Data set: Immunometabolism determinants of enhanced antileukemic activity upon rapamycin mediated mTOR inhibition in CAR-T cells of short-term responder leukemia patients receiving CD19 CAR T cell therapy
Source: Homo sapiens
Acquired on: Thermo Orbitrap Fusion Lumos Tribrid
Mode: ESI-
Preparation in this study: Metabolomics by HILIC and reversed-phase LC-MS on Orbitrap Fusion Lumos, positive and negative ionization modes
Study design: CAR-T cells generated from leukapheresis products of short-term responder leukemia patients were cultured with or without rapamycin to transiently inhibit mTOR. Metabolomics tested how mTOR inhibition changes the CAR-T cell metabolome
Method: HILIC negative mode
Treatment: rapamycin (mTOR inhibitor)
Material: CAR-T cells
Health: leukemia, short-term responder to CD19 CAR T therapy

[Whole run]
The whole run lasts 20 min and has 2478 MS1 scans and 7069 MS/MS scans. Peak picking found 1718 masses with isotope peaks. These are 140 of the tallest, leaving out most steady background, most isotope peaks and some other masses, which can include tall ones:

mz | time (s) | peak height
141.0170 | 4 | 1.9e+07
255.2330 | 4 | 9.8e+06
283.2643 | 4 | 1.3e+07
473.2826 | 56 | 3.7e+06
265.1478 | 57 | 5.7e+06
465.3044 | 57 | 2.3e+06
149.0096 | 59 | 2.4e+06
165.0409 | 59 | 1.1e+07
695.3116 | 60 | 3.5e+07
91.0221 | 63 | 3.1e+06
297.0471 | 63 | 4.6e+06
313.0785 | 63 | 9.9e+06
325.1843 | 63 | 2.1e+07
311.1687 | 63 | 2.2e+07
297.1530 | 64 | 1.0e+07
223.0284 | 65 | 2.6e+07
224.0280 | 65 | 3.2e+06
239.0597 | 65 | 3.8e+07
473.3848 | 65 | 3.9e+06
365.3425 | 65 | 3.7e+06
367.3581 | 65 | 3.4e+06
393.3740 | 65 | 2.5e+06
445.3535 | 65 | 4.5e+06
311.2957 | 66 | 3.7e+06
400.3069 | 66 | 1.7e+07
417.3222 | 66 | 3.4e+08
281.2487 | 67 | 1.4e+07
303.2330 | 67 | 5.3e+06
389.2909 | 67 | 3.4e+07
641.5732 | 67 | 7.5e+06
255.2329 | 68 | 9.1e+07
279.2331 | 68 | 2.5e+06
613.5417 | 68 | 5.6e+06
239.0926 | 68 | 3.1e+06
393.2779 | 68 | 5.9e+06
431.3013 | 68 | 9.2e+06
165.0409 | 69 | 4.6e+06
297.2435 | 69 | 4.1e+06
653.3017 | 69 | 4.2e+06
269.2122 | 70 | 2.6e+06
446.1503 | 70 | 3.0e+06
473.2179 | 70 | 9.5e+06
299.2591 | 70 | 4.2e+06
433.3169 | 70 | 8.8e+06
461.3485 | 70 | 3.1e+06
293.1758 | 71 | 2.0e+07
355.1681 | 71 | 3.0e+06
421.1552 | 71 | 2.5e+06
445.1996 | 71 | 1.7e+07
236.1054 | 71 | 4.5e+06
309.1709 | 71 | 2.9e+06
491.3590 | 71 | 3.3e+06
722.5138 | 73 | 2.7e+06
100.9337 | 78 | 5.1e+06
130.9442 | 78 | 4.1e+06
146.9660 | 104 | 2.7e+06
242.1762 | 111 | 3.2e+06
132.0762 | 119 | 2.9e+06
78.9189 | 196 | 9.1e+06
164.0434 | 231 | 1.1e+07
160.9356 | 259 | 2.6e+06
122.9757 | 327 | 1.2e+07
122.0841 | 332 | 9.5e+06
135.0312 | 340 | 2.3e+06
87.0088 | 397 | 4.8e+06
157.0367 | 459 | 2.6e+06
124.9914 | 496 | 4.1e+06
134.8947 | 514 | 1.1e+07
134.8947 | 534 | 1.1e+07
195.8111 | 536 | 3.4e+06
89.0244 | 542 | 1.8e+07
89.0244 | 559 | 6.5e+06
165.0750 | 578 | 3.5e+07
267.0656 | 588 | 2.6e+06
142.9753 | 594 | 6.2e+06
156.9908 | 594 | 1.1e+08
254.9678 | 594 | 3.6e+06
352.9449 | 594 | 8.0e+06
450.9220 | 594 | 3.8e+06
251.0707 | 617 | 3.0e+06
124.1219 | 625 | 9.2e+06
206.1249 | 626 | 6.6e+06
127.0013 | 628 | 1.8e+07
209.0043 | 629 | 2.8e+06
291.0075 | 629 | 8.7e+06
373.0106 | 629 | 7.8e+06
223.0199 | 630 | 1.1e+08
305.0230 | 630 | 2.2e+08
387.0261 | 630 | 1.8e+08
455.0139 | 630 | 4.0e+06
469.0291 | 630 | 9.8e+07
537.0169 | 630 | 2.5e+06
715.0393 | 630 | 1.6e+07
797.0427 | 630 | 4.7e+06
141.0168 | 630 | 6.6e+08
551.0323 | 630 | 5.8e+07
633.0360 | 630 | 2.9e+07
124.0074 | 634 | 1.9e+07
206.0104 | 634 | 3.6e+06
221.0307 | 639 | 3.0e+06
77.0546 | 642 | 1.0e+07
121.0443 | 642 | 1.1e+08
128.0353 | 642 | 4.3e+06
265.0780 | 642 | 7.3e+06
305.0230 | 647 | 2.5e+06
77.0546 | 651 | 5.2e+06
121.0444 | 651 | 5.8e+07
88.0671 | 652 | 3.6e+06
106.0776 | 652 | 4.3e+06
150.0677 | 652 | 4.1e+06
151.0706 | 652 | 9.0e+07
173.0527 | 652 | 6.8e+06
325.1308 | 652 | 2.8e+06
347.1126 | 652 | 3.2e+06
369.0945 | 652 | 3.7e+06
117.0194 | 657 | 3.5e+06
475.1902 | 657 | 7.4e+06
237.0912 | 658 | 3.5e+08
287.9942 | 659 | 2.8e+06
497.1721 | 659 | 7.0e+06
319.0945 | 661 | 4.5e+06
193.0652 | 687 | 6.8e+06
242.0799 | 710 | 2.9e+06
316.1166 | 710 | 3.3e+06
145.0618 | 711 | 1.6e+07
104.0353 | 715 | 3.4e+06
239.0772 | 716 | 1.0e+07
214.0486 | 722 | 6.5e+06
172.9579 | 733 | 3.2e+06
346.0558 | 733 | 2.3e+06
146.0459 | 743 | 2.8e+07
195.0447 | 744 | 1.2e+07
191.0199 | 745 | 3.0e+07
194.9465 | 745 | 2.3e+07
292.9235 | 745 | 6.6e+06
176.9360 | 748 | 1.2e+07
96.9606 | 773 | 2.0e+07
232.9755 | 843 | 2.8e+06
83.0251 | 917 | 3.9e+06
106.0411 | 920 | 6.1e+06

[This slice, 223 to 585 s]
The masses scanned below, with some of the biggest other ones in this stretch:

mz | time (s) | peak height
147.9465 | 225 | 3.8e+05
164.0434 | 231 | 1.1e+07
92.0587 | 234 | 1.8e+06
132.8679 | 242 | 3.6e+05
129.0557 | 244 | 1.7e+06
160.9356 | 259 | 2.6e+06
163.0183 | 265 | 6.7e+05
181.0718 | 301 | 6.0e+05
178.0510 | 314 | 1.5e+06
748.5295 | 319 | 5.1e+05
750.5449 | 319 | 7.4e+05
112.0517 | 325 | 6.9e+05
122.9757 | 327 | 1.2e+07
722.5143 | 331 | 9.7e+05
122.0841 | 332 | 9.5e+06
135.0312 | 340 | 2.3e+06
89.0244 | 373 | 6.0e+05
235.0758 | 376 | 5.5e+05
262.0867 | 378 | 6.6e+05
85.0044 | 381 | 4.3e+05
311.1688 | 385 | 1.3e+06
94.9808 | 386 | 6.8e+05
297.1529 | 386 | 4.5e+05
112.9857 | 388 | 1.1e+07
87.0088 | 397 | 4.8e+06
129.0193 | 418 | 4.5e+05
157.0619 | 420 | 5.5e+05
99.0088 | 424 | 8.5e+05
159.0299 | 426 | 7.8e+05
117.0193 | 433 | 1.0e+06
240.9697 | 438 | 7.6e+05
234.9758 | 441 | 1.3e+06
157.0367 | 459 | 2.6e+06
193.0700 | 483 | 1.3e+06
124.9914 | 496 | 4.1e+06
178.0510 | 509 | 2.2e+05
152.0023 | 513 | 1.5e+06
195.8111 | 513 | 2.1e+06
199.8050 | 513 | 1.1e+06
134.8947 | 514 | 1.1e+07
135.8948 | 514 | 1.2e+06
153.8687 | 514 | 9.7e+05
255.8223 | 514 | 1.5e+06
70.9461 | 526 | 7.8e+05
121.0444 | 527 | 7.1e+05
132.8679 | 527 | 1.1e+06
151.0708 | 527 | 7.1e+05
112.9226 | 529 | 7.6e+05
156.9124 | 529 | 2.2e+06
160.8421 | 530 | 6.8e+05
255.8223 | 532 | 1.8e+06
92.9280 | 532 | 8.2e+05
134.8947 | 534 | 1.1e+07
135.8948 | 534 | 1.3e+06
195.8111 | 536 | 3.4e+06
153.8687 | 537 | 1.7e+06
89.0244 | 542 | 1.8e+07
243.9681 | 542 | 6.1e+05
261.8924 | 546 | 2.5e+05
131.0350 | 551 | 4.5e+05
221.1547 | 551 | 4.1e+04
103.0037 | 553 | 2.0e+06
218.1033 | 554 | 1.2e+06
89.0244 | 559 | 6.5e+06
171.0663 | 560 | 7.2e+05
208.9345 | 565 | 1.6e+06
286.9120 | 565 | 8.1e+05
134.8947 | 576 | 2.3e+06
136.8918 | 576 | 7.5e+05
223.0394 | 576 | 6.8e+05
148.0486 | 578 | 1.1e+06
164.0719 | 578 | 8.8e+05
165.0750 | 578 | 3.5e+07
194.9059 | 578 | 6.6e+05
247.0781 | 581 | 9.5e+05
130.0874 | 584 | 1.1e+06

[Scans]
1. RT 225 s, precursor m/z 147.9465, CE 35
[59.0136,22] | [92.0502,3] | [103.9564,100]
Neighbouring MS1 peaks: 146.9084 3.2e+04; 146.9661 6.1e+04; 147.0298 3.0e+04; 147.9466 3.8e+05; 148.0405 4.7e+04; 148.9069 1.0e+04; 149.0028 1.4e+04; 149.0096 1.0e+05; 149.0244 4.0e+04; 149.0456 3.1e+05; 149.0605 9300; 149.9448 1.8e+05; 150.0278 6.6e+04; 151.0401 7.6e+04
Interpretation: Reads as inorganic or metal-containing ion.

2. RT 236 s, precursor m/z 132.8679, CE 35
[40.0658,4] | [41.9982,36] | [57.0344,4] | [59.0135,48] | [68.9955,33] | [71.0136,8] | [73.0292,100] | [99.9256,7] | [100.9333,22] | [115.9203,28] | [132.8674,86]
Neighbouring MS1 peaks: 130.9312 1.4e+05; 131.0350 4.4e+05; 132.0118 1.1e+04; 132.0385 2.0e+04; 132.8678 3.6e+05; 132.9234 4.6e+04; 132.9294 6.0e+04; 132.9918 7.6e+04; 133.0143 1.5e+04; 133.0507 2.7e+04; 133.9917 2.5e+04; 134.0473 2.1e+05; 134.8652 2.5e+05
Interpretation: Unknown.

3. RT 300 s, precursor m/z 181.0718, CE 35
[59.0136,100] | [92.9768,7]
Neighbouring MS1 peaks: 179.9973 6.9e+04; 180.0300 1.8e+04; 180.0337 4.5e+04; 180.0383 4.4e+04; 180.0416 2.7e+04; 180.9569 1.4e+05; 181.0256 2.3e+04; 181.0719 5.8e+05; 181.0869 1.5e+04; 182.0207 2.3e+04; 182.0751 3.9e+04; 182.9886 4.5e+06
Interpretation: C6H13O6-; most likely C6H14O6 as [M-H]-. No structure assigned.
Possible structures (probability):
- Mannitol, OCC(O)C(O)C(O)C(O)CO as [M-H]- 0.14
- 3-methylperoxypropane-1,2-diol, COOCC(O)CO as [M+CH3COO]- 0.05
- something else 0.81
Peaks:
- 59.0136 = C2H3O2-

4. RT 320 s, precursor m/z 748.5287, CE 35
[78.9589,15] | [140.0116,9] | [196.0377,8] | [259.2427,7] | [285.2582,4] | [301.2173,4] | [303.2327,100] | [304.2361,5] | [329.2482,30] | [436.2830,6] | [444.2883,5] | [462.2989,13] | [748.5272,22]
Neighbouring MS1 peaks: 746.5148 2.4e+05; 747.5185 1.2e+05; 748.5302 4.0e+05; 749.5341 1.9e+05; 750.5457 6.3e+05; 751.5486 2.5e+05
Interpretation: C43H75NO7P-; most likely C43H76NO7P as [M-H]-. No structure assigned. Class: Glycerophospholipids.
Peaks:
- 748.5272 = precursor
- 462.2989 = C23H45NO6P-
- 444.2883 = C23H43NO5P-
- 436.2830 = C21H43NO6P-
- 329.2482 = C22H33O2-
- 303.2327 = C20H31O2-
- 259.2427 = C19H31-
- 196.0377 = C5H11NO5P-
- 140.0116 = C2H7NO4P-
- 78.9589 = O3P-

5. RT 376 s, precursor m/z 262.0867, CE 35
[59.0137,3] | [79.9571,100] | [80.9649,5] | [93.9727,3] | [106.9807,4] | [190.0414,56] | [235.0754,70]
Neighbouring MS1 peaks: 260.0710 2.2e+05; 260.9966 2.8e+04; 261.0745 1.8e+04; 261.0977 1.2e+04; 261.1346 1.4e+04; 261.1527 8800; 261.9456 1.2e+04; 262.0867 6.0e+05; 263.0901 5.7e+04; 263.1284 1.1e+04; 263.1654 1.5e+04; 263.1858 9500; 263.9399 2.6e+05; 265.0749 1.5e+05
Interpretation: C9H16N3O4S-; most likely C9H17N3O4S as [M-H]-. No structure assigned.
Peaks:
- 235.0754 = C8H15N2O4S- (HCN lost)
- 80.9649 = HO3S-

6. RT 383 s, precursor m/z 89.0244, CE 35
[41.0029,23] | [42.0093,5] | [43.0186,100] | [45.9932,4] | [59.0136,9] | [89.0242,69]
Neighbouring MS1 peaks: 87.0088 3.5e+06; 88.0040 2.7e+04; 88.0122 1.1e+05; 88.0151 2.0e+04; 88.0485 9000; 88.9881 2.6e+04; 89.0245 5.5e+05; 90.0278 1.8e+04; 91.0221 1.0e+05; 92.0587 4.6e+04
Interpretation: Composition C3H5O3-; not identified further.
Peaks:
- 89.0242 = precursor
- 59.0136 = C2H3O2- (CH2O lost)
- 43.0186 = C2H3O- (CH2O2 lost)
- 41.0029 = C2HO- (CH4O2 lost)

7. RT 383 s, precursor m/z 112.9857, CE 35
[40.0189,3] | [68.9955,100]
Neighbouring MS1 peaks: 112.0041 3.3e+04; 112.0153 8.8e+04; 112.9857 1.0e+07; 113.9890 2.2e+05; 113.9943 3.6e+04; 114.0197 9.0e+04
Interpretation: C2F3O2-; most likely C2HF3O2 as [M-H]-. No structure assigned. Class: Carboxylic acids and derivatives.
Possible structures for C2HF3O2 [M-H]- (probability):
- Trifluoroacetic acid, O=C(O)C(F)(F)F 0.52
- something else 0.48
Peaks:
- 68.9955 = CF3- (CO2 lost)

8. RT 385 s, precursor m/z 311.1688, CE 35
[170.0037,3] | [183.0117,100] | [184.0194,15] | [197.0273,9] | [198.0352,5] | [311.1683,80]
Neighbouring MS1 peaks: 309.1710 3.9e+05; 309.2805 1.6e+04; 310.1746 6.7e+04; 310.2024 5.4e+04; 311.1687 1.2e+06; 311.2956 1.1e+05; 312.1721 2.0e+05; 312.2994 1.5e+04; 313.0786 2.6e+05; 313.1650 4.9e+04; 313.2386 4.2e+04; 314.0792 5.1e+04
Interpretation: C17H27O3S-; most likely C17H28O3S as [M-H]-. No structure assigned. Class: Benzene and substituted derivatives.
Possible structures for C17H28O3S [M-H]- (probability):
- 4-undecan-3-ylbenzenesulfonic acid, CCCCCCCCC(CC)c1ccc(S(=O)(=O)O)cc1 0.13
- 4-undecan-6-ylbenzenesulfonic acid, CCCCCC(CCCCC)c1ccc(S(=O)(=O)O)cc1 0.11
- C11-LAS, CCCCCCC(CCCC)c1ccc(S(=O)(=O)O)cc1 0.07
- 4-undecan-2-ylbenzenesulfonic acid, CCCCCCCCCC(C)c1ccc(S(=O)(=O)O)cc1 0.07
- something else 0.62
Peaks:
- 311.1683 = precursor
- 197.0273 = C9H9O3S-
- 184.0194 = C8H8O3S-•
- 183.0117 = C8H7O3S-

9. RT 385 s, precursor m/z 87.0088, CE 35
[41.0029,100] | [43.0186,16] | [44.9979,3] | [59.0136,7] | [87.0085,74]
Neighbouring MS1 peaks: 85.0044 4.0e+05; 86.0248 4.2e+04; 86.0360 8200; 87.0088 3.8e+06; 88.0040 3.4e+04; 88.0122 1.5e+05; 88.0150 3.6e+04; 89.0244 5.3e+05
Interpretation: Composition C3H3O3-; not identified further.
Peaks:
- 87.0085 = precursor
- 59.0136 = C2H3O2- (CO lost)
- 43.0186 = C2H3O- (CO2 lost)
- 41.0029 = C2HO- (CH2O2 lost)

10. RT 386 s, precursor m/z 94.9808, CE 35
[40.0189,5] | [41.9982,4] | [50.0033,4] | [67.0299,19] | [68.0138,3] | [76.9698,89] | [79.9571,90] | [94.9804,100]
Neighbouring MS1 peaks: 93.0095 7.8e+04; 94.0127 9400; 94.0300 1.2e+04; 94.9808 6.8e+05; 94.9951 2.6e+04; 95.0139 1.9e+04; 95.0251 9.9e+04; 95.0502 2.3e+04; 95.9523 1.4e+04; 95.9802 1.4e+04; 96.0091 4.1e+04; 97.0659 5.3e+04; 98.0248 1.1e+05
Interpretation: Composition CH3O3S-; not identified further. Possibly formed in the source.
Peaks:
- 94.9804 = precursor
- 76.9698 = CHO2S- (H2O lost)

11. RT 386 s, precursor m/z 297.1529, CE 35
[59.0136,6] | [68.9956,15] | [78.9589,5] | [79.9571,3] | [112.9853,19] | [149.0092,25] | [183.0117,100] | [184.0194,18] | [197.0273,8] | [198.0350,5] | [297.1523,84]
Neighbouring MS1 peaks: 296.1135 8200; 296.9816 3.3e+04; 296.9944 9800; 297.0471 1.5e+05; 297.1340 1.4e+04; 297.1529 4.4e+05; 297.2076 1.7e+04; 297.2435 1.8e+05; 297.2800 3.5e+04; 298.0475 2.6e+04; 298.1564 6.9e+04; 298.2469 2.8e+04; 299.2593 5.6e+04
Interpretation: C16H25O3S-; most likely C16H26O3S as [M-H]-. No structure assigned. Class: Benzene and substituted derivatives.
Peaks:
- 297.1523 = precursor
- 197.0273 = C9H9O3S-
- 184.0194 = C8H8O3S-•
- 183.0117 = C8H7O3S-
- 59.0136 = C2H3O2-

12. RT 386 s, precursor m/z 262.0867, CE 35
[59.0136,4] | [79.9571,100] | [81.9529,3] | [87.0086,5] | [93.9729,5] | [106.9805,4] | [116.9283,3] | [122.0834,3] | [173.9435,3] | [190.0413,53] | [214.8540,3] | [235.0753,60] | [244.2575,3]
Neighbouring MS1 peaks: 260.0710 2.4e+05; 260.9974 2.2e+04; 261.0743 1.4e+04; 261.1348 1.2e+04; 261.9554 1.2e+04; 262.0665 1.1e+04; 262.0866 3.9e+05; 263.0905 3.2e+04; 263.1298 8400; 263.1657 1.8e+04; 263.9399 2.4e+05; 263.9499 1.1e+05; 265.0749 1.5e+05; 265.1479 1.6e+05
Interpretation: C9H16N3O4S-; most likely C9H17N3O4S as [M-H]-. No structure assigned.
Peaks:
- 235.0753 = C8H15N2O4S- (HCN lost)
- 87.0086 = C3H3O3-
- 59.0136 = C2H3O2-

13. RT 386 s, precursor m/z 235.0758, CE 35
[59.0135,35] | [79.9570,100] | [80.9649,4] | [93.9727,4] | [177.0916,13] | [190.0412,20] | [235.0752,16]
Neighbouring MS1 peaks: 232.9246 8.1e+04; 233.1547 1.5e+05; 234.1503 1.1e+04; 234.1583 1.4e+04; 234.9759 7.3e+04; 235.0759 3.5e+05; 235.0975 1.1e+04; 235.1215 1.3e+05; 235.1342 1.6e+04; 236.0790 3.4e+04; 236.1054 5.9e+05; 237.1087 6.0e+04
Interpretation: Appears at about the same time as scan 5, which has this ion among its fragments, so it may be a piece formed before the scan. Without that clue: Tentative composition C8H15N2O4S-.
Peaks:
- 235.0752 = precursor
- 80.9649 = HO3S-
- 59.0135 = C2H3O2-

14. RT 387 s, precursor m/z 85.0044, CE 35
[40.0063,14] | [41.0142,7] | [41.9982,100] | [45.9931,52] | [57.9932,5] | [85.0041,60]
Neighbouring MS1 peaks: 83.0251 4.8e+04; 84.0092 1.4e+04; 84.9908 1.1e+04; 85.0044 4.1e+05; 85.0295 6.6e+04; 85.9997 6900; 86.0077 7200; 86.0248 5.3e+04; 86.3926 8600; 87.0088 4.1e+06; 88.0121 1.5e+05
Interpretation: Composition C2HN2O2-; not identified further.
Peaks:
- 85.0041 = precursor
- 57.9932 = CNO2- (HCN lost)
- 41.9982 = CNO- (HNCO lost)

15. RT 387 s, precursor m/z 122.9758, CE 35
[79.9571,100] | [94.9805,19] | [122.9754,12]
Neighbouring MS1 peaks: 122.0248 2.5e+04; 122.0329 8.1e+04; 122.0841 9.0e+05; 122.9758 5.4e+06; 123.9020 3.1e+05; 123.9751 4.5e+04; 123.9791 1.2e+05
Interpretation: C2H3O4S-; most likely C2H4O4S as [M-H]-. No structure assigned. Class: Organic sulfonic acids and derivatives.
Possible structures for C2H4O4S [M-H]- (probability):
- Sulfoacetaldehyde, O=CCS(=O)(=O)O 0.48
- oxirane-2-sulfonic acid, O=S(=O)(O)C1CO1 0.04
- something else 0.48
Peaks:
- 122.9754 = precursor
- 94.9805 = CH3O3S- (CO lost)

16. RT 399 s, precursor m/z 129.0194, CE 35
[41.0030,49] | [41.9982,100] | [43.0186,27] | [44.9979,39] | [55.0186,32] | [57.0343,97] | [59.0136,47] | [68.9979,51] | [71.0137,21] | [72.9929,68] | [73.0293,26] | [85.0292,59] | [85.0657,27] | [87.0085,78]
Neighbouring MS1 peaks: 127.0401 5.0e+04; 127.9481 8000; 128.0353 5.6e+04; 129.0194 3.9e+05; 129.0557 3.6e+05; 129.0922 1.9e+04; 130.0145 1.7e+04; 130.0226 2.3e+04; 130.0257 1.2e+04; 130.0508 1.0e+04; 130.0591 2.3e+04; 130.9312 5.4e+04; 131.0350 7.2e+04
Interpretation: Composition C5H5O4-; not identified further. The spectrum may be mixed.
Peaks:
- 87.0085 = C3H3O3- (C2H2O lost)
- 85.0292 = C4H5O2- (CO2 lost)
- 73.0293 = C3H5O2- (C2O2 lost)
- 72.9929 = C2HO3- (C3H4O lost)
- 71.0137 = C3H3O2- (C2H2O2 lost)
- 68.9979 = C3HO2- (C2H4O2 lost)
- 59.0136 = C2H3O2- (C3H2O2 lost)
- 57.0343 = C3H5O- (C2O3 lost)
- 55.0186 = C3H3O- (C2H2O3 lost)
- 44.9979 = CHO2- (C4H4O2 lost)
- 43.0186 = C2H3O- (C3H2O3 lost)
- 41.0030 = C2HO- (C3H4O3 lost)

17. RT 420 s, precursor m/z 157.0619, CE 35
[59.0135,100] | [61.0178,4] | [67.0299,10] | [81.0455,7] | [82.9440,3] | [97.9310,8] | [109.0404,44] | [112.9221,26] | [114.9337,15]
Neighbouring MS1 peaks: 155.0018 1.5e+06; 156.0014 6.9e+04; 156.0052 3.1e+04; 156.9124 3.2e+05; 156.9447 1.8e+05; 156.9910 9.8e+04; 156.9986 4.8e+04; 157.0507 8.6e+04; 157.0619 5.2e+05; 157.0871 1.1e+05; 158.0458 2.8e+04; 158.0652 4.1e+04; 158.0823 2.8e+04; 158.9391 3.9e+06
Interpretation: C6H9N2O3-; most likely C6H10N2O3 as [M-H]-. No structure assigned. Class: Azoles.
Possible structures for C6H10N2O3 [M-H]- (probability):
- 1-(1H-imidazol-4-yl)propane-1,2,3-triol, OCC(O)C(O)c1c[nH]cn1 0.48
- 1-(1H-pyrazol-4-yl)propane-1,2,3-triol, OCC(O)C(O)c1cn[nH]c1 0.04
- something else 0.48
Peaks:
- 109.0404 = C5H5N2O- (CH4O2 lost)
- 81.0455 = C4H5N2- (C2H4O3 lost)
- 67.0299 = C3H3N2- (C3H6O3 lost)
- 59.0135 = C2H3O2- (C4H6N2O lost)

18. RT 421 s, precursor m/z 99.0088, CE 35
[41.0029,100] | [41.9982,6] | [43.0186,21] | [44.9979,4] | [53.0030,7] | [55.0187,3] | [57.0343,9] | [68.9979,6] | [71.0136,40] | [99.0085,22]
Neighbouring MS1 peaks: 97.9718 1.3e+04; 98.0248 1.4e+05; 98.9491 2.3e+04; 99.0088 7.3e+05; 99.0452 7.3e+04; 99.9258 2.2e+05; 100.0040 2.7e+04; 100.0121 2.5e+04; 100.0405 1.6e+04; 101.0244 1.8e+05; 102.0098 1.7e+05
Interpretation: Composition C4H3O3-; not identified further.
Peaks:
- 99.0085 = precursor
- 71.0136 = C3H3O2- (CO lost)
- 68.9979 = C3HO2- (CH2O lost)
- 53.0030 = C3HO- (CH2O2 lost)
- 43.0186 = C2H3O- (C2O2 lost)
- 41.0029 = C2HO- (C2H2O2 lost)

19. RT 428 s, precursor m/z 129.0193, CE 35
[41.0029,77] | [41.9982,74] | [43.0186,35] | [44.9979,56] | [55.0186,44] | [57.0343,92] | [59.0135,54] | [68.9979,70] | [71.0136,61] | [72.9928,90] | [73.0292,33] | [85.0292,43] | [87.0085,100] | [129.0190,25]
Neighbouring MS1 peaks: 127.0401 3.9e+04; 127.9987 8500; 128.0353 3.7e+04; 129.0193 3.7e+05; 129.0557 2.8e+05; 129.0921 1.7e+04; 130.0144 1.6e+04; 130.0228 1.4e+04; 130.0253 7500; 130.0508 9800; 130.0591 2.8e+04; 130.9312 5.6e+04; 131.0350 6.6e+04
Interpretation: Composition C5H5O4-; not identified further.
Peaks:
- 129.0190 = precursor
- 87.0085 = C3H3O3- (C2H2O lost)
- 85.0292 = C4H5O2- (CO2 lost)
- 73.0292 = C3H5O2- (C2O2 lost)
- 72.9928 = C2HO3- (C3H4O lost)
- 71.0136 = C3H3O2- (C2H2O2 lost)
- 68.9979 = C3HO2- (C2H4O2 lost)
- 59.0135 = C2H3O2- (C3H2O2 lost)
- 57.0343 = C3H5O- (C2O3 lost)
- 55.0186 = C3H3O- (C2H2O3 lost)
- 44.9979 = CHO2- (C4H4O2 lost)
- 43.0186 = C2H3O- (C3H2O3 lost)
- 41.0029 = C2HO- (C3H4O3 lost)

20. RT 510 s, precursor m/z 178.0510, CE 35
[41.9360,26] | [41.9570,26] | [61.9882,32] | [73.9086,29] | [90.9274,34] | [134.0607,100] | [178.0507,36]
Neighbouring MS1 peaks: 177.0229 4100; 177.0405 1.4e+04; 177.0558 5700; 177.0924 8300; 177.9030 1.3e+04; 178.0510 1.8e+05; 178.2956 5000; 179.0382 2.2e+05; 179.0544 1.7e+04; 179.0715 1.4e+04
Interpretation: Composition C9H8NO3-; not identified further.
Peaks:
- 178.0507 = precursor
- 134.0607 = C8H8NO- (CO2 lost)

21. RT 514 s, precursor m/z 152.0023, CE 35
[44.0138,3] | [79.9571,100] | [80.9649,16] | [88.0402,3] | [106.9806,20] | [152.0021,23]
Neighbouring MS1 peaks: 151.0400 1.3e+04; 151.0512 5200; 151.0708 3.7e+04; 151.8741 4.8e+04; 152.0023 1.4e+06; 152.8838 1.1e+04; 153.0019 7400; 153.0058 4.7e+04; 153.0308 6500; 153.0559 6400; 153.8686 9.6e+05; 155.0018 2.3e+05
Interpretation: C3H6NO4S-; most likely C3H7NO4S as [M-H]-. No structure assigned. Class: Organic sulfonic acids and derivatives.
Possible structures for C3H7NO4S [M-H]- (probability):
- 2-formamidoethanesulfonic acid, O=CNCCS(=O)(=O)O (in silico) 0.19
- something else 0.81
Peaks:
- 152.0021 = precursor
- 106.9806 = C2H3O3S- (CH3NO lost)
- 80.9649 = HO3S- (C3H5NO lost)

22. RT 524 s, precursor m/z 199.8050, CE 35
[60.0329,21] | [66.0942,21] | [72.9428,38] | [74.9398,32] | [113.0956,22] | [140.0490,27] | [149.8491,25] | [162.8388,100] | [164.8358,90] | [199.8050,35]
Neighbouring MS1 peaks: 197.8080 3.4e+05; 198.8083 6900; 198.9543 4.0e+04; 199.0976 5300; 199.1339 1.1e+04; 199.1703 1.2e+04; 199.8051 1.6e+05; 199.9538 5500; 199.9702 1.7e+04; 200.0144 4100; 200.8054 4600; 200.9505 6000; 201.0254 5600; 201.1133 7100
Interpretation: Reads as inorganic or metal-containing ion.

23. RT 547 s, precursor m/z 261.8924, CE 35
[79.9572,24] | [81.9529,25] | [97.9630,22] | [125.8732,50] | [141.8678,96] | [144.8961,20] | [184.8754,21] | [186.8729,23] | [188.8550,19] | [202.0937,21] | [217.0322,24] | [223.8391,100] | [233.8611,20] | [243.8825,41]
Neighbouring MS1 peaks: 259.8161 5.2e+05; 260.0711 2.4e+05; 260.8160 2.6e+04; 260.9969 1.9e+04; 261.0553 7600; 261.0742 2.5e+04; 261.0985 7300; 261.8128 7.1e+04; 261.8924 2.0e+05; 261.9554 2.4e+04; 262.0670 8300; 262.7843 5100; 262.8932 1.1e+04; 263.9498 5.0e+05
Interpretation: Reads as inorganic or metal-containing ion.

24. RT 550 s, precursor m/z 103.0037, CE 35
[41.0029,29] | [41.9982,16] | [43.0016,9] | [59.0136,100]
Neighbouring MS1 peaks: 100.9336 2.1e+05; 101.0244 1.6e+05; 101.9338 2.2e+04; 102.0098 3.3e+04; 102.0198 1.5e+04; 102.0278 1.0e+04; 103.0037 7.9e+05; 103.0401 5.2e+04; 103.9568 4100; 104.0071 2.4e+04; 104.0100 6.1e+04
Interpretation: C3H3O4-; most likely C3H4O4 as [M-H]-. No structure assigned.
Possible structures for C3H4O4 [M-H]- (probability):
- Hydroxypyruvate, O=C(O)C(=O)CO 0.28
- something else 0.72
Peaks:
- 59.0136 = C2H3O2- (CO2 lost)
- 41.0029 = C2HO- (CH2O3 lost)

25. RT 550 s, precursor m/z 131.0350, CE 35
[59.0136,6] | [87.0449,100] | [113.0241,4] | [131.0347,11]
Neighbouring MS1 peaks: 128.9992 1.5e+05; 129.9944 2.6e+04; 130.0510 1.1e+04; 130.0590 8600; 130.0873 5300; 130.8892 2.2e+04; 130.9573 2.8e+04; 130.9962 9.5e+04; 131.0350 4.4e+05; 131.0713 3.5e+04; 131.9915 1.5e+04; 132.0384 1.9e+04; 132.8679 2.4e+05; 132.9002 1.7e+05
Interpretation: Composition C5H7O4-; not identified further.
Peaks:
- 131.0347 = precursor
- 113.0241 = C5H5O3- (H2O lost)
- 87.0449 = C4H7O2- (CO2 lost)
- 59.0136 = C2H3O2- (C3H4O2 lost)

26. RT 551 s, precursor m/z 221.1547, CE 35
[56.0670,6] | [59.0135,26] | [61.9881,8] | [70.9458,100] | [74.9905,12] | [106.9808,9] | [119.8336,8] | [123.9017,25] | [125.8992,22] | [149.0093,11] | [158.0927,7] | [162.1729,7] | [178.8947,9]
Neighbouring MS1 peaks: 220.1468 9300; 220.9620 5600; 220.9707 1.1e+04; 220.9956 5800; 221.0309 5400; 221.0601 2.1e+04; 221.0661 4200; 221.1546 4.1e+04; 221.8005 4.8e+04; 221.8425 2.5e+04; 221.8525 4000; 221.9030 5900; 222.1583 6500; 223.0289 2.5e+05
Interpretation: Tentative composition C14H21O2-. The call may need more than this one scan. Some main peaks are unassigned, so the spectrum may be mixed. The spectrum may be mixed.

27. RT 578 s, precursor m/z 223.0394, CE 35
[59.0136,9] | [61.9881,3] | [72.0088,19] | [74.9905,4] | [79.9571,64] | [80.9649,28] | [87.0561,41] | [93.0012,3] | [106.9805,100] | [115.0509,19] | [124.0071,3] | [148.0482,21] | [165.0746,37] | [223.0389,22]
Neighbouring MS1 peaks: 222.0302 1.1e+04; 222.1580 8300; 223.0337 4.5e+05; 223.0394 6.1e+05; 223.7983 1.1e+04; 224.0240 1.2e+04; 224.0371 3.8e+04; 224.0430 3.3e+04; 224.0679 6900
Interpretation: C6H11N2O5S-; most likely C6H12N2O5S as [M-H]-. No structure assigned. Class: Carboxylic acids and derivatives.
Peaks:
- 223.0389 = precursor
- 115.0509 = C4H7N2O2-
- 106.9805 = C2H3O3S-
- 87.0561 = C3H7N2O-
- 80.9649 = HO3S-
- 72.0088 = C2H2NO2-
- 59.0136 = C2H3O2-

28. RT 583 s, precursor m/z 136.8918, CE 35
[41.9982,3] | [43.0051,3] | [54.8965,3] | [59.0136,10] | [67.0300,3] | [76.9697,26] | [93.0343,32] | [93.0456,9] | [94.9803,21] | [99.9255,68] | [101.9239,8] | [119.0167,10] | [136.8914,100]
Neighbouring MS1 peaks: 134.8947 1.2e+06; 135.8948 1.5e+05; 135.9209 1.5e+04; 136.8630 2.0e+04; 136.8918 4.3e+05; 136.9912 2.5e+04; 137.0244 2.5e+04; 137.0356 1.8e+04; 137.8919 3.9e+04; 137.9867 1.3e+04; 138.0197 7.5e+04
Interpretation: Unknown.

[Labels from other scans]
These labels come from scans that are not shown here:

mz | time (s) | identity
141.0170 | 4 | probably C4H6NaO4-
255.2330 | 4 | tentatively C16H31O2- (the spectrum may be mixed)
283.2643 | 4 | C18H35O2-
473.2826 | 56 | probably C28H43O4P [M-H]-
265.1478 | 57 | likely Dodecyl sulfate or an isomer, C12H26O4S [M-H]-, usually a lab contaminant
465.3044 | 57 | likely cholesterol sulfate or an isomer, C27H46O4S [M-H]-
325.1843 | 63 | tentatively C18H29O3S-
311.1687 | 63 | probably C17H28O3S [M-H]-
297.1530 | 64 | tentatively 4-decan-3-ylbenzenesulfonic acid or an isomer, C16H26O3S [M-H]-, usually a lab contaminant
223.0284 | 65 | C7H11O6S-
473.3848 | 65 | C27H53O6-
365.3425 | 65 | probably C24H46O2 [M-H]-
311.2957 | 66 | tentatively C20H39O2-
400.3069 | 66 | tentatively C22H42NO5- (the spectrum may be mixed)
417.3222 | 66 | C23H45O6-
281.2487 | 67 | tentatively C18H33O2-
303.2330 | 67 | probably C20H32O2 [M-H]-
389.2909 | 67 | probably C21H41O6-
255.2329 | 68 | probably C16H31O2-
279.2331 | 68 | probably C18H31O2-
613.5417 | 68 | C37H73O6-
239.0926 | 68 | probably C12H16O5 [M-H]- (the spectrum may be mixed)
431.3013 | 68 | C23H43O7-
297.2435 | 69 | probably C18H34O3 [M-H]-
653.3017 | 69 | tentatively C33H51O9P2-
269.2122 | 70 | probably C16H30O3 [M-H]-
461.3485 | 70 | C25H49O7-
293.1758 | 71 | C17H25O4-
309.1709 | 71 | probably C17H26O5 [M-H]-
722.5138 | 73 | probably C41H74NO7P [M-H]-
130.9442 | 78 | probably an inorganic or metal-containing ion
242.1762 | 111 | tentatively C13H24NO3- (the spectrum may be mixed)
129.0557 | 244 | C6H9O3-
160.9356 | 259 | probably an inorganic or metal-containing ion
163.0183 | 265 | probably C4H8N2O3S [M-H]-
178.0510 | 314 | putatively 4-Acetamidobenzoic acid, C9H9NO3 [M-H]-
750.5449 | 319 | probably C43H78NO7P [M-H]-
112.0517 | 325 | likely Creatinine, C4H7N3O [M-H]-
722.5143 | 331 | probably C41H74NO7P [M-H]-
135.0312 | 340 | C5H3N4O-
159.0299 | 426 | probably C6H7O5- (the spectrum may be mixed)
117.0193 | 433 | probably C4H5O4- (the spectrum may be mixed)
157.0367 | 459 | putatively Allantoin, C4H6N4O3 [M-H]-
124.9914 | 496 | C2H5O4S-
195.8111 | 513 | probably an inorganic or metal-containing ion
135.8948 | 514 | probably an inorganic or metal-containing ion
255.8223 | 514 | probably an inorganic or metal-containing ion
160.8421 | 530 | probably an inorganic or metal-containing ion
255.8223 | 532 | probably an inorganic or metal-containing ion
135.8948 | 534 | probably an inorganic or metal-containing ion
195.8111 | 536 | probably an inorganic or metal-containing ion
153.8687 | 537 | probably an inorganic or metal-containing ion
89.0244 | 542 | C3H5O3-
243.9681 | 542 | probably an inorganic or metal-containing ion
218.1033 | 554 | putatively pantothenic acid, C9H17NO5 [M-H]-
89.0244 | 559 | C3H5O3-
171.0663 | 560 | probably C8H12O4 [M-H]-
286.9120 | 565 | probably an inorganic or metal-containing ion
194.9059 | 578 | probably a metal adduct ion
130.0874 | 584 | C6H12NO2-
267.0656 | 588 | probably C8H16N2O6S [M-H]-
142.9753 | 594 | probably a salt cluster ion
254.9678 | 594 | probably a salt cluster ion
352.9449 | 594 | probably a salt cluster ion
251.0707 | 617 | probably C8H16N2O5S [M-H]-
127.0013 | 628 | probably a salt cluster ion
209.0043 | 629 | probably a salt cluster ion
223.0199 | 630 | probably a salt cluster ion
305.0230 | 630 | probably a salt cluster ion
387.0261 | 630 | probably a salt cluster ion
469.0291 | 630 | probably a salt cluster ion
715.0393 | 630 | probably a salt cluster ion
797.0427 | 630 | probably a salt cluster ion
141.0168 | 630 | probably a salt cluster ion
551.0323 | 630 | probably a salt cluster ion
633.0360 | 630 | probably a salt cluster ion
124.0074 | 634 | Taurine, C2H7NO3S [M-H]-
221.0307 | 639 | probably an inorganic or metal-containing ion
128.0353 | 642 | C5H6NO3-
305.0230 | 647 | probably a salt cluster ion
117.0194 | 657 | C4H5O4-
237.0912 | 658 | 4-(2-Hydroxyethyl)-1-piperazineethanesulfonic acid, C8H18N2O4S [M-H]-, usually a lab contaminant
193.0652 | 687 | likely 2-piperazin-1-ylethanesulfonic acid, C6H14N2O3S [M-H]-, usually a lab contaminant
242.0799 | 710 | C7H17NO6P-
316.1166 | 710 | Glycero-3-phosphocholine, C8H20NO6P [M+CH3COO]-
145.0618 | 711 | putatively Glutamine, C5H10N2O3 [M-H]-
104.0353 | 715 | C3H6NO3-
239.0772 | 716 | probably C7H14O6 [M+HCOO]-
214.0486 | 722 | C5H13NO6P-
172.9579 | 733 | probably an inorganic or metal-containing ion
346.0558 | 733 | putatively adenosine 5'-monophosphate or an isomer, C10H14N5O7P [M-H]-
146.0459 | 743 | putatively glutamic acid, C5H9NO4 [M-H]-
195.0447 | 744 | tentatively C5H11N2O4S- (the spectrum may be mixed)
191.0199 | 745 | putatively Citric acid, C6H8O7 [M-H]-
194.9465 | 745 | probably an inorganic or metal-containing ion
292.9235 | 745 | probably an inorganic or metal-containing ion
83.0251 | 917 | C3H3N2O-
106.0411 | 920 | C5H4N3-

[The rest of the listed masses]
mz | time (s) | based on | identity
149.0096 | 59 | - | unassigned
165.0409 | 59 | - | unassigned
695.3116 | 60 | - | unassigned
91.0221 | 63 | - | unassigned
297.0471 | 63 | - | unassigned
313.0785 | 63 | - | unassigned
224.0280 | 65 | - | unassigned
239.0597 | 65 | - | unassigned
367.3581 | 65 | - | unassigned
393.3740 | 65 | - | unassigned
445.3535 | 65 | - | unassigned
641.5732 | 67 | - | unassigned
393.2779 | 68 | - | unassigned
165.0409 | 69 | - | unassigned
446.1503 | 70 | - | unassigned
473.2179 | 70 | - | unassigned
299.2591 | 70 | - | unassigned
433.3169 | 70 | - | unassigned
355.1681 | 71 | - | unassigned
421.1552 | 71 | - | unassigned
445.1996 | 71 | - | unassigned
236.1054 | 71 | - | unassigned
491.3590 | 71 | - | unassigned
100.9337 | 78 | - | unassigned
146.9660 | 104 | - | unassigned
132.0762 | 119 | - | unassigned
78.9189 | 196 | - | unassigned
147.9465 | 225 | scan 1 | probably an inorganic or metal-containing ion
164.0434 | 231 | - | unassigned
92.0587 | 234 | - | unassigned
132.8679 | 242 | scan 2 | unassigned
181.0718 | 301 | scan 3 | probably C6H14O6 [M-H]-
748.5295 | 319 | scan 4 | probably C43H76NO7P [M-H]-
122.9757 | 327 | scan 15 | probably C2H4O4S [M-H]-
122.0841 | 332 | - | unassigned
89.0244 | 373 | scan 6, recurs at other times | C3H5O3- (perhaps background, or a peak's tail)
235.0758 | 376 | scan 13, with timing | C8H15N2O4S-, probably an in-source fragment of the molecule that gives 262.0867 (C9H17N3O4S)
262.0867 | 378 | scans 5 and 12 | probably C9H17N3O4S [M-H]-
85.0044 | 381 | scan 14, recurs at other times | C2HN2O2- (perhaps background, or a peak's tail)
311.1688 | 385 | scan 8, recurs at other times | probably C17H28O3S [M-H]- (perhaps background, or a peak's tail)
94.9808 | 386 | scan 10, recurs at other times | probably CH3O3S- (perhaps background, or a peak's tail)
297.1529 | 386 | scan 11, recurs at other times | probably C16H26O3S [M-H]- (perhaps background, or a peak's tail)
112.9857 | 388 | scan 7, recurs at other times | probably C2HF3O2 [M-H]- (perhaps background, or a peak's tail)
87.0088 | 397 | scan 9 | C3H3O3-
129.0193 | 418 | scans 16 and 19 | C5H5O4- (the spectrum may be mixed)
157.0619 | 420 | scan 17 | probably C6H10N2O3 [M-H]-
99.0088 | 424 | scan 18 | C4H3O3-
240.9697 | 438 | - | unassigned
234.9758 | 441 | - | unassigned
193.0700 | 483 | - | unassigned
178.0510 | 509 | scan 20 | C9H8NO3-
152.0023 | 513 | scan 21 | probably C3H7NO4S [M-H]-
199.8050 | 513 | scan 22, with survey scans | probably an isotope peak of 197.8080
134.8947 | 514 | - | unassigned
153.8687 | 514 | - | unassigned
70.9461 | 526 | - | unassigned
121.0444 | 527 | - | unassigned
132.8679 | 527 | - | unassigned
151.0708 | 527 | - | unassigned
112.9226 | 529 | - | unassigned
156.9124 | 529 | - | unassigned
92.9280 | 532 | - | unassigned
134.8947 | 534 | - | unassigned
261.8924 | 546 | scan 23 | probably an inorganic or metal-containing ion
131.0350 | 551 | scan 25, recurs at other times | C5H7O4- (perhaps background, or a peak's tail)
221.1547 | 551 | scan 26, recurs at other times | tentatively C14H21O2- (the spectrum may be mixed) (perhaps background, or a peak's tail)
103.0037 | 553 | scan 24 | probably C3H4O4 [M-H]-
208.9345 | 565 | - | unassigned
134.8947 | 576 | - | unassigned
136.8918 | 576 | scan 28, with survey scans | probably an isotope peak of 134.8947
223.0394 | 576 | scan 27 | probably C6H12N2O5S [M-H]-
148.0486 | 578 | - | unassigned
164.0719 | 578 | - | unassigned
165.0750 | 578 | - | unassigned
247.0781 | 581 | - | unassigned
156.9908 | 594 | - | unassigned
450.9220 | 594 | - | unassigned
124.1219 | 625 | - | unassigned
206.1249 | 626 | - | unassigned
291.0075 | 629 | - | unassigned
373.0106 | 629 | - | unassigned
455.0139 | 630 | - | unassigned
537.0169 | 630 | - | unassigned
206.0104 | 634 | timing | probably [M-H+CH3COONa]- of the molecule that gives 124.0074 (Taurine)
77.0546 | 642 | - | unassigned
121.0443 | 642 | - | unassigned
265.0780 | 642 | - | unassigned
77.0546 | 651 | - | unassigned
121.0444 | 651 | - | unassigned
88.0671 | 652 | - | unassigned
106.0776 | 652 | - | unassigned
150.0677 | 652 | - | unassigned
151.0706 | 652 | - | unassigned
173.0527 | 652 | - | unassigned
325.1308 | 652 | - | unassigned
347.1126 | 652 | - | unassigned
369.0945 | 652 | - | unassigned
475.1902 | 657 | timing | probably [2M-H]- of the molecule that gives 237.0912 (C8H18N2O4S), usually a lab contaminant
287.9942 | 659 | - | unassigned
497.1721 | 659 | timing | probably [2M+Na-2H]- of the molecule that gives 237.0912 (C8H18N2O4S), usually a lab contaminant
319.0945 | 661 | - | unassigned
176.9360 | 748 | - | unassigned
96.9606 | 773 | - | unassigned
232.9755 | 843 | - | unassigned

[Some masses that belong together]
- At 378 s, 2 masses probably come from one molecule, C9H17N3O4S: 262.0867 [M-H]- and 235.0758 fragment.
- At 634 s, 2 masses probably come from one molecule, Taurine (C2H7NO3S): 124.0074 [M-H]- and 206.0104 [M-H+CH3COONa]-.
- At 658 s, 3 masses probably come from one molecule, 4-(2-Hydroxyethyl)-1-piperazineethanesulfonic acid (C8H18N2O4S), usually a lab contaminant: 237.0912 [M-H]-, 475.1902 [2M-H]- and 497.1721 [2M+Na-2H]-.